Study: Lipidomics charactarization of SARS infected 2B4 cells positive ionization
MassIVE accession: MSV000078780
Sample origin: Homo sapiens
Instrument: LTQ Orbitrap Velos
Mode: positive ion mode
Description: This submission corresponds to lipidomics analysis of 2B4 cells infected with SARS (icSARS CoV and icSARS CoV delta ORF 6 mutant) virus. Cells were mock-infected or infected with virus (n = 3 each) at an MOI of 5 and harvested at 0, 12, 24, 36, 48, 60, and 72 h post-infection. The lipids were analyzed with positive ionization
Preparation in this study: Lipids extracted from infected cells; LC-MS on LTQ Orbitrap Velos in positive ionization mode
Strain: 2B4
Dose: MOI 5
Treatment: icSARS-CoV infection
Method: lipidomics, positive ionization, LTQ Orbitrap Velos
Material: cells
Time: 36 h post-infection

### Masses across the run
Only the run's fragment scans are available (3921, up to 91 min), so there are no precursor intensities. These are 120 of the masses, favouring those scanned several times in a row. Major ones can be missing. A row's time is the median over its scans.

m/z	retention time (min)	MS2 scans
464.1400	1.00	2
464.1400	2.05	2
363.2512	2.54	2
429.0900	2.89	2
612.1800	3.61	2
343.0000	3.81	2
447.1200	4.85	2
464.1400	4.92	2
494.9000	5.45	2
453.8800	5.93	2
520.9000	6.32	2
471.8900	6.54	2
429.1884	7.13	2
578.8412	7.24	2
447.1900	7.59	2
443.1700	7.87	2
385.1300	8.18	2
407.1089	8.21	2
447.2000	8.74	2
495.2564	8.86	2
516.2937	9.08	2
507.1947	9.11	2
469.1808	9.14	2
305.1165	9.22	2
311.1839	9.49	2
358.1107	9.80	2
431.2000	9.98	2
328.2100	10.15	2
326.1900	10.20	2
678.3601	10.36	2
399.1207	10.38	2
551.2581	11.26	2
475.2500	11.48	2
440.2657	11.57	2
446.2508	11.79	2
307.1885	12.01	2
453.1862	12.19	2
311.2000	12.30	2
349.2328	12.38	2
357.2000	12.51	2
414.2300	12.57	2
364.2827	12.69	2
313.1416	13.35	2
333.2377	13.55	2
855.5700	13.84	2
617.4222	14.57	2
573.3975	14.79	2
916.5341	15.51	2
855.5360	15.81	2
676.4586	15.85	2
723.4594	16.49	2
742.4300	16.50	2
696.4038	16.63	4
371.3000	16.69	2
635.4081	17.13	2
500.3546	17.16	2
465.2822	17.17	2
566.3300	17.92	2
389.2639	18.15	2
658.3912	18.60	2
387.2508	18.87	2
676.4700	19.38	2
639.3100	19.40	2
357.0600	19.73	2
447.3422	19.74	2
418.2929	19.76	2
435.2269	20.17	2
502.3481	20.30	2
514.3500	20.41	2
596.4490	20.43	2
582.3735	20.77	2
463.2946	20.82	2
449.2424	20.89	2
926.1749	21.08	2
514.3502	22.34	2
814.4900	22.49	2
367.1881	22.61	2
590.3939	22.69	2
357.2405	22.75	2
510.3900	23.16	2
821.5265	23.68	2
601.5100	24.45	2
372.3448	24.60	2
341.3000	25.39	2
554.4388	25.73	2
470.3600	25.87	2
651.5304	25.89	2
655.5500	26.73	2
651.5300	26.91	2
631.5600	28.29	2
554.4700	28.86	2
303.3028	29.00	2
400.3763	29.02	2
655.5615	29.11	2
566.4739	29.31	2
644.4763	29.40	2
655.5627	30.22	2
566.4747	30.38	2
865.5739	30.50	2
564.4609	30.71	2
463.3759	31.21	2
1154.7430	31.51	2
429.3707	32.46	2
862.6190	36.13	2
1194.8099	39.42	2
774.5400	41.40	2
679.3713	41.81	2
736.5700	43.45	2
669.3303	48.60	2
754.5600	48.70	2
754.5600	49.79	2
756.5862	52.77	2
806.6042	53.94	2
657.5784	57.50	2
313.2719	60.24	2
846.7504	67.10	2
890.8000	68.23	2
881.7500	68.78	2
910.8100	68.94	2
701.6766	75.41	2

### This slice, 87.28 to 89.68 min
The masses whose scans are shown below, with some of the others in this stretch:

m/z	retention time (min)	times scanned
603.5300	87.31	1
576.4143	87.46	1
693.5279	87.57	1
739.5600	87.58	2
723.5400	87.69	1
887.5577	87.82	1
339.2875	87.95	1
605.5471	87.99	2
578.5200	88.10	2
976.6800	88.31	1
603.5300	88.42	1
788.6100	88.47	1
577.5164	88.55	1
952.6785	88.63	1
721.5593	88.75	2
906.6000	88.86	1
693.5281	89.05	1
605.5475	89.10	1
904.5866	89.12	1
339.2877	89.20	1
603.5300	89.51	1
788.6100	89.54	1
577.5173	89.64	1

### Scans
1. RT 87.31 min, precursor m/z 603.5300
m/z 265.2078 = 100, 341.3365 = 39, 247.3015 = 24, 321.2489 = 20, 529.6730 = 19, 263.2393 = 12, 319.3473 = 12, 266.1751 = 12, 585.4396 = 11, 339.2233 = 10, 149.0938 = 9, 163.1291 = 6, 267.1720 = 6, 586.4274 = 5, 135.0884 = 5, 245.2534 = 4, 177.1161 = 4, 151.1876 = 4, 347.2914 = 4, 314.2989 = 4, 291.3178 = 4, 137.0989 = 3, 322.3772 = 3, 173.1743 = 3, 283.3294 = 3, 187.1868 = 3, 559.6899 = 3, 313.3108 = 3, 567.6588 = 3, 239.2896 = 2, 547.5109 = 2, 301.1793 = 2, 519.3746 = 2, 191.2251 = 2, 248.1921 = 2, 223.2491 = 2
Ion formula probably C39H71O4+. A better scan would help confirm this. Much of the strong signal is not assigned to this ion.

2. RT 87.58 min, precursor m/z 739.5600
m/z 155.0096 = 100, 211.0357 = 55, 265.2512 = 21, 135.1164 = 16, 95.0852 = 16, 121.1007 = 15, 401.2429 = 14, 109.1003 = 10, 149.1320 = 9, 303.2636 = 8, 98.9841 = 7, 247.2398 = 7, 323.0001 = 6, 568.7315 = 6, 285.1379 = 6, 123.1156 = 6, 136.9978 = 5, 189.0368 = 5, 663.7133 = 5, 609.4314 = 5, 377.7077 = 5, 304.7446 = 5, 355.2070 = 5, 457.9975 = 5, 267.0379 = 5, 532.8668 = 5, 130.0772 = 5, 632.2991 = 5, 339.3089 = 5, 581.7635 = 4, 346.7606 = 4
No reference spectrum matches. No formula scored well. Small ions: 149.1320 C11H17+, 135.1164 C10H15+, 123.1156 C9H15+, 121.1007 C9H13+, 109.1003 C8H13+, 95.0852 C7H11+.

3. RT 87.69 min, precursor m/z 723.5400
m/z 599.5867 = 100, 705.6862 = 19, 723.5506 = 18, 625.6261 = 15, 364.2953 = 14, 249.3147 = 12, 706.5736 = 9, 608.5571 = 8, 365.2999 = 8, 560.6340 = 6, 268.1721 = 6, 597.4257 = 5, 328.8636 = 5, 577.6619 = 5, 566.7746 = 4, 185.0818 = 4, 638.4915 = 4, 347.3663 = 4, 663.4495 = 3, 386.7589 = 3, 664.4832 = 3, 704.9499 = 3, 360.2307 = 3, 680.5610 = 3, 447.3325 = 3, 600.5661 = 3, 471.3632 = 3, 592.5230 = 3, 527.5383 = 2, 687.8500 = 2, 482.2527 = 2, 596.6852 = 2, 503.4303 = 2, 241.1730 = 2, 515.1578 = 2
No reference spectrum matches. Candidate ion formulas, none certain: C41H76N2O6P+, score 0.15.

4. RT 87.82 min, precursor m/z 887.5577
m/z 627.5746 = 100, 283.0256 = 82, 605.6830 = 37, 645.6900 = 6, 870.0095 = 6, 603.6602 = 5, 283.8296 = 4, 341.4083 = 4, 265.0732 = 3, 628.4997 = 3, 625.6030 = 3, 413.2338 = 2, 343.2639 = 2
Ion formula probably C47H84O13P+. A better scan would help confirm this.

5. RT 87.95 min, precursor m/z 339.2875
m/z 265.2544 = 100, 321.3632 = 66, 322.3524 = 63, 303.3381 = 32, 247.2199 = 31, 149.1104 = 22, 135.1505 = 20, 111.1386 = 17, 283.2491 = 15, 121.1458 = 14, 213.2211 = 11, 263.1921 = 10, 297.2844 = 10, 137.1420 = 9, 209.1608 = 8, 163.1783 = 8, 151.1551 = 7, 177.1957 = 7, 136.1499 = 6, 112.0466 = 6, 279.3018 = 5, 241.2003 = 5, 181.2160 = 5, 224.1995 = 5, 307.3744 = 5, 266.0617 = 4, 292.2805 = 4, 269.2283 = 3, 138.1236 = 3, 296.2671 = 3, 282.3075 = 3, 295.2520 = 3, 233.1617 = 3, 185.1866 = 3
Ion formula C21H39O3+; adduct and structure open. A better scan would help confirm this. Much of the strong signal is not assigned to this ion.

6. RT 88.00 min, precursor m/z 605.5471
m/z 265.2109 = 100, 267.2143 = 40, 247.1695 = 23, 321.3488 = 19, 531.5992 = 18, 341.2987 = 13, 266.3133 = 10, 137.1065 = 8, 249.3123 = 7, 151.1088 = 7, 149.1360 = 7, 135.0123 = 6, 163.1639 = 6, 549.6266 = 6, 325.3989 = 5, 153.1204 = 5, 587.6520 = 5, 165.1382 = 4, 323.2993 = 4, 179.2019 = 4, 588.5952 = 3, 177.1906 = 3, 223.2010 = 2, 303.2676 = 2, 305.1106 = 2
Ion formula probably C39H73O4+.

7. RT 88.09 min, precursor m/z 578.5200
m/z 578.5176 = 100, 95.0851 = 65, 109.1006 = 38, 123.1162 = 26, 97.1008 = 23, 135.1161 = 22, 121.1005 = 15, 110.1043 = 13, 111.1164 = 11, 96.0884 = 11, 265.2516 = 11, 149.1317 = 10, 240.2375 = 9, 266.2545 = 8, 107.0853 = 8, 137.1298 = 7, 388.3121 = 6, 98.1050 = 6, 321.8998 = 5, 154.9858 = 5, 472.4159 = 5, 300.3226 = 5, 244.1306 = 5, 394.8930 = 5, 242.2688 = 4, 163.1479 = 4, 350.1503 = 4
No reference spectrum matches. No formula scored well. Small ions: 163.1479 C12H19+, 149.1317 C11H17+, 135.1161 C10H15+, 123.1162 C9H15+, 121.1005 C9H13+, 111.1164 C8H15+, 109.1006 C8H13+, 107.0853 C8H11+, 97.1008 C7H13+, 95.0851 C7H11+.

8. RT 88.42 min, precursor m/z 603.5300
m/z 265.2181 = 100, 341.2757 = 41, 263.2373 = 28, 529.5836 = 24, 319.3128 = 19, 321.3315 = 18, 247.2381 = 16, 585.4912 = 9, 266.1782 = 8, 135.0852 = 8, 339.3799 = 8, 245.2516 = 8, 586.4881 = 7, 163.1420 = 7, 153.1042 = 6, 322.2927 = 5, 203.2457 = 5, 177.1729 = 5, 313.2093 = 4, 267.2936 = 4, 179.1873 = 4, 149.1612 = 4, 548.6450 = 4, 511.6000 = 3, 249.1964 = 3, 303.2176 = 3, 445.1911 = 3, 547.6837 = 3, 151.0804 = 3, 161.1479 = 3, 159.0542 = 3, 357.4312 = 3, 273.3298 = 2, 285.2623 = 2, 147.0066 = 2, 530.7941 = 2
Ion formula probably C39H71O4+. A better scan would help confirm this.

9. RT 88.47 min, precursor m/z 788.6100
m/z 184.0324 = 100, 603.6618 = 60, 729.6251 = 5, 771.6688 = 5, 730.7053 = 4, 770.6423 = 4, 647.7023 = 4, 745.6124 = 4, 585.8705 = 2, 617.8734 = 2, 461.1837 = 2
Ion formula probably C44H87NO8P+. A better scan would help confirm this.

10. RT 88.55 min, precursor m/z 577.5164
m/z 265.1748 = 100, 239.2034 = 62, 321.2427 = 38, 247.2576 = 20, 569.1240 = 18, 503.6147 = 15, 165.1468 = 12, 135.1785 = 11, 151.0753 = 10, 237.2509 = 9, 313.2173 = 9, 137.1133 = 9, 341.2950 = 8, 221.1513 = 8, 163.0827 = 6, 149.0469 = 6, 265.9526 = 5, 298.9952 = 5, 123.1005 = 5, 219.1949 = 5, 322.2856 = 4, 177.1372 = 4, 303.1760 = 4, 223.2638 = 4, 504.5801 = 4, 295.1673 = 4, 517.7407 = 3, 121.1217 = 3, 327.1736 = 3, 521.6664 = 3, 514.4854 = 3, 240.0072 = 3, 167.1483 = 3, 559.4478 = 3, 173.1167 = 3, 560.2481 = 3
Ion formula C37H69O4+; adduct and structure open. A better scan would help confirm this.

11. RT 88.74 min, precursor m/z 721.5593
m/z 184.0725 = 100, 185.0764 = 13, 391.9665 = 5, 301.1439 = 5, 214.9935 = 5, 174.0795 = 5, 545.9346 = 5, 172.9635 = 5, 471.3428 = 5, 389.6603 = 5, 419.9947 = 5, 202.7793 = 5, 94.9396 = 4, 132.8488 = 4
Tentatively the lipid SM 37:4;O2 (C42H79N2O6P, [M+H-H2O]+).
Annotated peaks: 184.0725 = C5H15NO4P+

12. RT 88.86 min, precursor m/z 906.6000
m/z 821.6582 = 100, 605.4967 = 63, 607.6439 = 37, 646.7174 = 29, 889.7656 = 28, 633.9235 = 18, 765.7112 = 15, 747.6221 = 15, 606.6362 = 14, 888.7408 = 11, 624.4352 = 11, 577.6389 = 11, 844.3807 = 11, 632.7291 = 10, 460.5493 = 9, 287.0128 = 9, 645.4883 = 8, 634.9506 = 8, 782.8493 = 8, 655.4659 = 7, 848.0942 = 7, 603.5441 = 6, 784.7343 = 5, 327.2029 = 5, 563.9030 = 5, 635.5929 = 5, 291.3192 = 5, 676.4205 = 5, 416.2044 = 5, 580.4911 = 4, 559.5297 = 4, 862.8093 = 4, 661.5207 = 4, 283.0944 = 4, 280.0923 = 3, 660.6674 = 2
Ion formula probably C47H89NO13P+. Another ion of the same compound would help confirm this. Much of the strong signal is not assigned to this ion.

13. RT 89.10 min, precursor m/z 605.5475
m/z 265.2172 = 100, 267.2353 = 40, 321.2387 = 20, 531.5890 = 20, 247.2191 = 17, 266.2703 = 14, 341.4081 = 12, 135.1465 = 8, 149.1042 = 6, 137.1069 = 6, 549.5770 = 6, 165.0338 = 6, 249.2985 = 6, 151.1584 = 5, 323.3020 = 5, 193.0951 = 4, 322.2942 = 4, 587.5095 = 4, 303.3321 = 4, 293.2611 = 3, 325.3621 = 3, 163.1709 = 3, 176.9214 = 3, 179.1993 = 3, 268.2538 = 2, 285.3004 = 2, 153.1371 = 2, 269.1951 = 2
Ion formula C39H73O4+; adduct and structure open. A better scan would help confirm this.

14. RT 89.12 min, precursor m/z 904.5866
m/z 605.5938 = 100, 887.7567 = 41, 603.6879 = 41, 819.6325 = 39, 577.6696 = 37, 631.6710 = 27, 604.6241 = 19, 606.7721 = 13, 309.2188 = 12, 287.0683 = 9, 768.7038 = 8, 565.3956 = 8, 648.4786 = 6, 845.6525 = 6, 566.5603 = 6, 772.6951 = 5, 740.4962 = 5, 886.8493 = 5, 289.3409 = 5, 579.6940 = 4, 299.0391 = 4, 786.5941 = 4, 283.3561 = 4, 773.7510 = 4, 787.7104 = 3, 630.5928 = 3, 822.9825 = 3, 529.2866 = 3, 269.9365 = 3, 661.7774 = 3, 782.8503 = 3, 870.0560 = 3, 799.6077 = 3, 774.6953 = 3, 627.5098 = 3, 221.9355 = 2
Ion formula probably C47H87NO13P+.

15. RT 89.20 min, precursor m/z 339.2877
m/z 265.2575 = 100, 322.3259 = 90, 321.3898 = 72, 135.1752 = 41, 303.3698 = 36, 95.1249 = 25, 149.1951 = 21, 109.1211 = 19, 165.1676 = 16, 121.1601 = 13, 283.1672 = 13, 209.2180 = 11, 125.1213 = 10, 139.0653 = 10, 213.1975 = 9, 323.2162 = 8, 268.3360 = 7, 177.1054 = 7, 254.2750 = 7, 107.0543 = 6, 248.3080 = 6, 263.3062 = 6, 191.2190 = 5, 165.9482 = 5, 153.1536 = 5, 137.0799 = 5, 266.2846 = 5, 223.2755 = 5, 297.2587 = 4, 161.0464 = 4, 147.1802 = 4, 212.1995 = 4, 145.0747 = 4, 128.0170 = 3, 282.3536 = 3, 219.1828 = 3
Ion formula C21H39O3+; adduct and structure open. A better scan would help confirm this. Much of the strong signal is not assigned to this ion.

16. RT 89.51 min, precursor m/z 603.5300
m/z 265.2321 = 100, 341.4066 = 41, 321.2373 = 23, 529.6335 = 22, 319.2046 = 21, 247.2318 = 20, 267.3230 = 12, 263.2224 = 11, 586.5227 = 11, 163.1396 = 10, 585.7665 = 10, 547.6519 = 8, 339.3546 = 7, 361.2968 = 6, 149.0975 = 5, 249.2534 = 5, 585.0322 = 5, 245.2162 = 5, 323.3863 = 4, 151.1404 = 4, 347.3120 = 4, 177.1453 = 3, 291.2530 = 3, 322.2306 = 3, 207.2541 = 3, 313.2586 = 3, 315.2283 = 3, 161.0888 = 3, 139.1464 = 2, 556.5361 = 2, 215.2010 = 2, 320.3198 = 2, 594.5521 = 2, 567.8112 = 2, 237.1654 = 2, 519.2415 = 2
Ion formula C39H71O4+; adduct and structure open. A better scan would help confirm this. Much of the strong signal is not assigned to this ion.

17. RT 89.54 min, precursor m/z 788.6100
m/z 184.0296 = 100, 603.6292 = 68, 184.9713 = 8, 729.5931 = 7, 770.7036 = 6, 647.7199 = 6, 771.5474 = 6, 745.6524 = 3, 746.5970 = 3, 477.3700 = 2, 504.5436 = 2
Tentatively the lipid PC 36:1 (C44H86NO8P, [M+H]+). A better scan would help confirm this.

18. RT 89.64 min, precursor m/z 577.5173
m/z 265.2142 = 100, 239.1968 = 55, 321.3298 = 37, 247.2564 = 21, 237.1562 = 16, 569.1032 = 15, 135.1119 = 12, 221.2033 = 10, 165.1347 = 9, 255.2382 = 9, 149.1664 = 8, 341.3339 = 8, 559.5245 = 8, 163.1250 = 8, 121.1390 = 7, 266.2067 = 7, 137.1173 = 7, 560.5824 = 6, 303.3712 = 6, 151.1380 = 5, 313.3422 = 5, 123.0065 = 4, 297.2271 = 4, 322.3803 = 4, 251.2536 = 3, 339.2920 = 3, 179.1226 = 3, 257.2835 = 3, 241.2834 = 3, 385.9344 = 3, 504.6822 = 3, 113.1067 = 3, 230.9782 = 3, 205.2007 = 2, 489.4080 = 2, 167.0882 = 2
Ion formula probably C37H69O4+. A better scan would help confirm this.

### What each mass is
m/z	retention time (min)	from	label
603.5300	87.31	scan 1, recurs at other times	tentatively C39H71O4+ (the spectrum may be mixed) (perhaps background, or a peak's tail)
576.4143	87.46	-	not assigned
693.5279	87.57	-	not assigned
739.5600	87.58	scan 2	not assigned
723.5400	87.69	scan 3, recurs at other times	not assigned (perhaps background, or a peak's tail)
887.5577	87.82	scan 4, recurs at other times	tentatively C47H84O13P+ (perhaps background, or a peak's tail)
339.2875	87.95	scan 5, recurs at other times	probably C21H39O3+ (the spectrum may be mixed) (perhaps background, or a peak's tail)
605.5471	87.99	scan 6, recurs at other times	tentatively C39H73O4+ (perhaps background, or a peak's tail)
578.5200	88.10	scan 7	not assigned
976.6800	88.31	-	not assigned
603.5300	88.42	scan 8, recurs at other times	tentatively C39H71O4+ (perhaps background, or a peak's tail)
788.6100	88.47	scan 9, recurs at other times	tentatively C44H87NO8P+ (perhaps background, or a peak's tail)
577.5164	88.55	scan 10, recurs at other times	probably C37H69O4+ (perhaps background, or a peak's tail)
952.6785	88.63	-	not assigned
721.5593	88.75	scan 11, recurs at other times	tentatively SM 37:4;O2, C42H79N2O6P [M+H-H2O]+ (perhaps background, or a peak's tail)
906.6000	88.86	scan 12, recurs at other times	tentatively C47H89NO13P+ (the spectrum may be mixed) (perhaps background, or a peak's tail)
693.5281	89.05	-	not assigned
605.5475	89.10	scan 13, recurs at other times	probably C39H73O4+ (perhaps background, or a peak's tail)
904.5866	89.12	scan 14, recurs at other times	tentatively C47H87NO13P+ (perhaps background, or a peak's tail)
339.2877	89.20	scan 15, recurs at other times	probably C21H39O3+ (the spectrum may be mixed) (perhaps background, or a peak's tail)
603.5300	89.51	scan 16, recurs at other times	probably C39H71O4+ (the spectrum may be mixed) (perhaps background, or a peak's tail)
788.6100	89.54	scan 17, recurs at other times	tentatively PC 36:1, C44H86NO8P [M+H]+ (perhaps background, or a peak's tail)
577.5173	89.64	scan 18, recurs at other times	tentatively C37H69O4+ (perhaps background, or a peak's tail)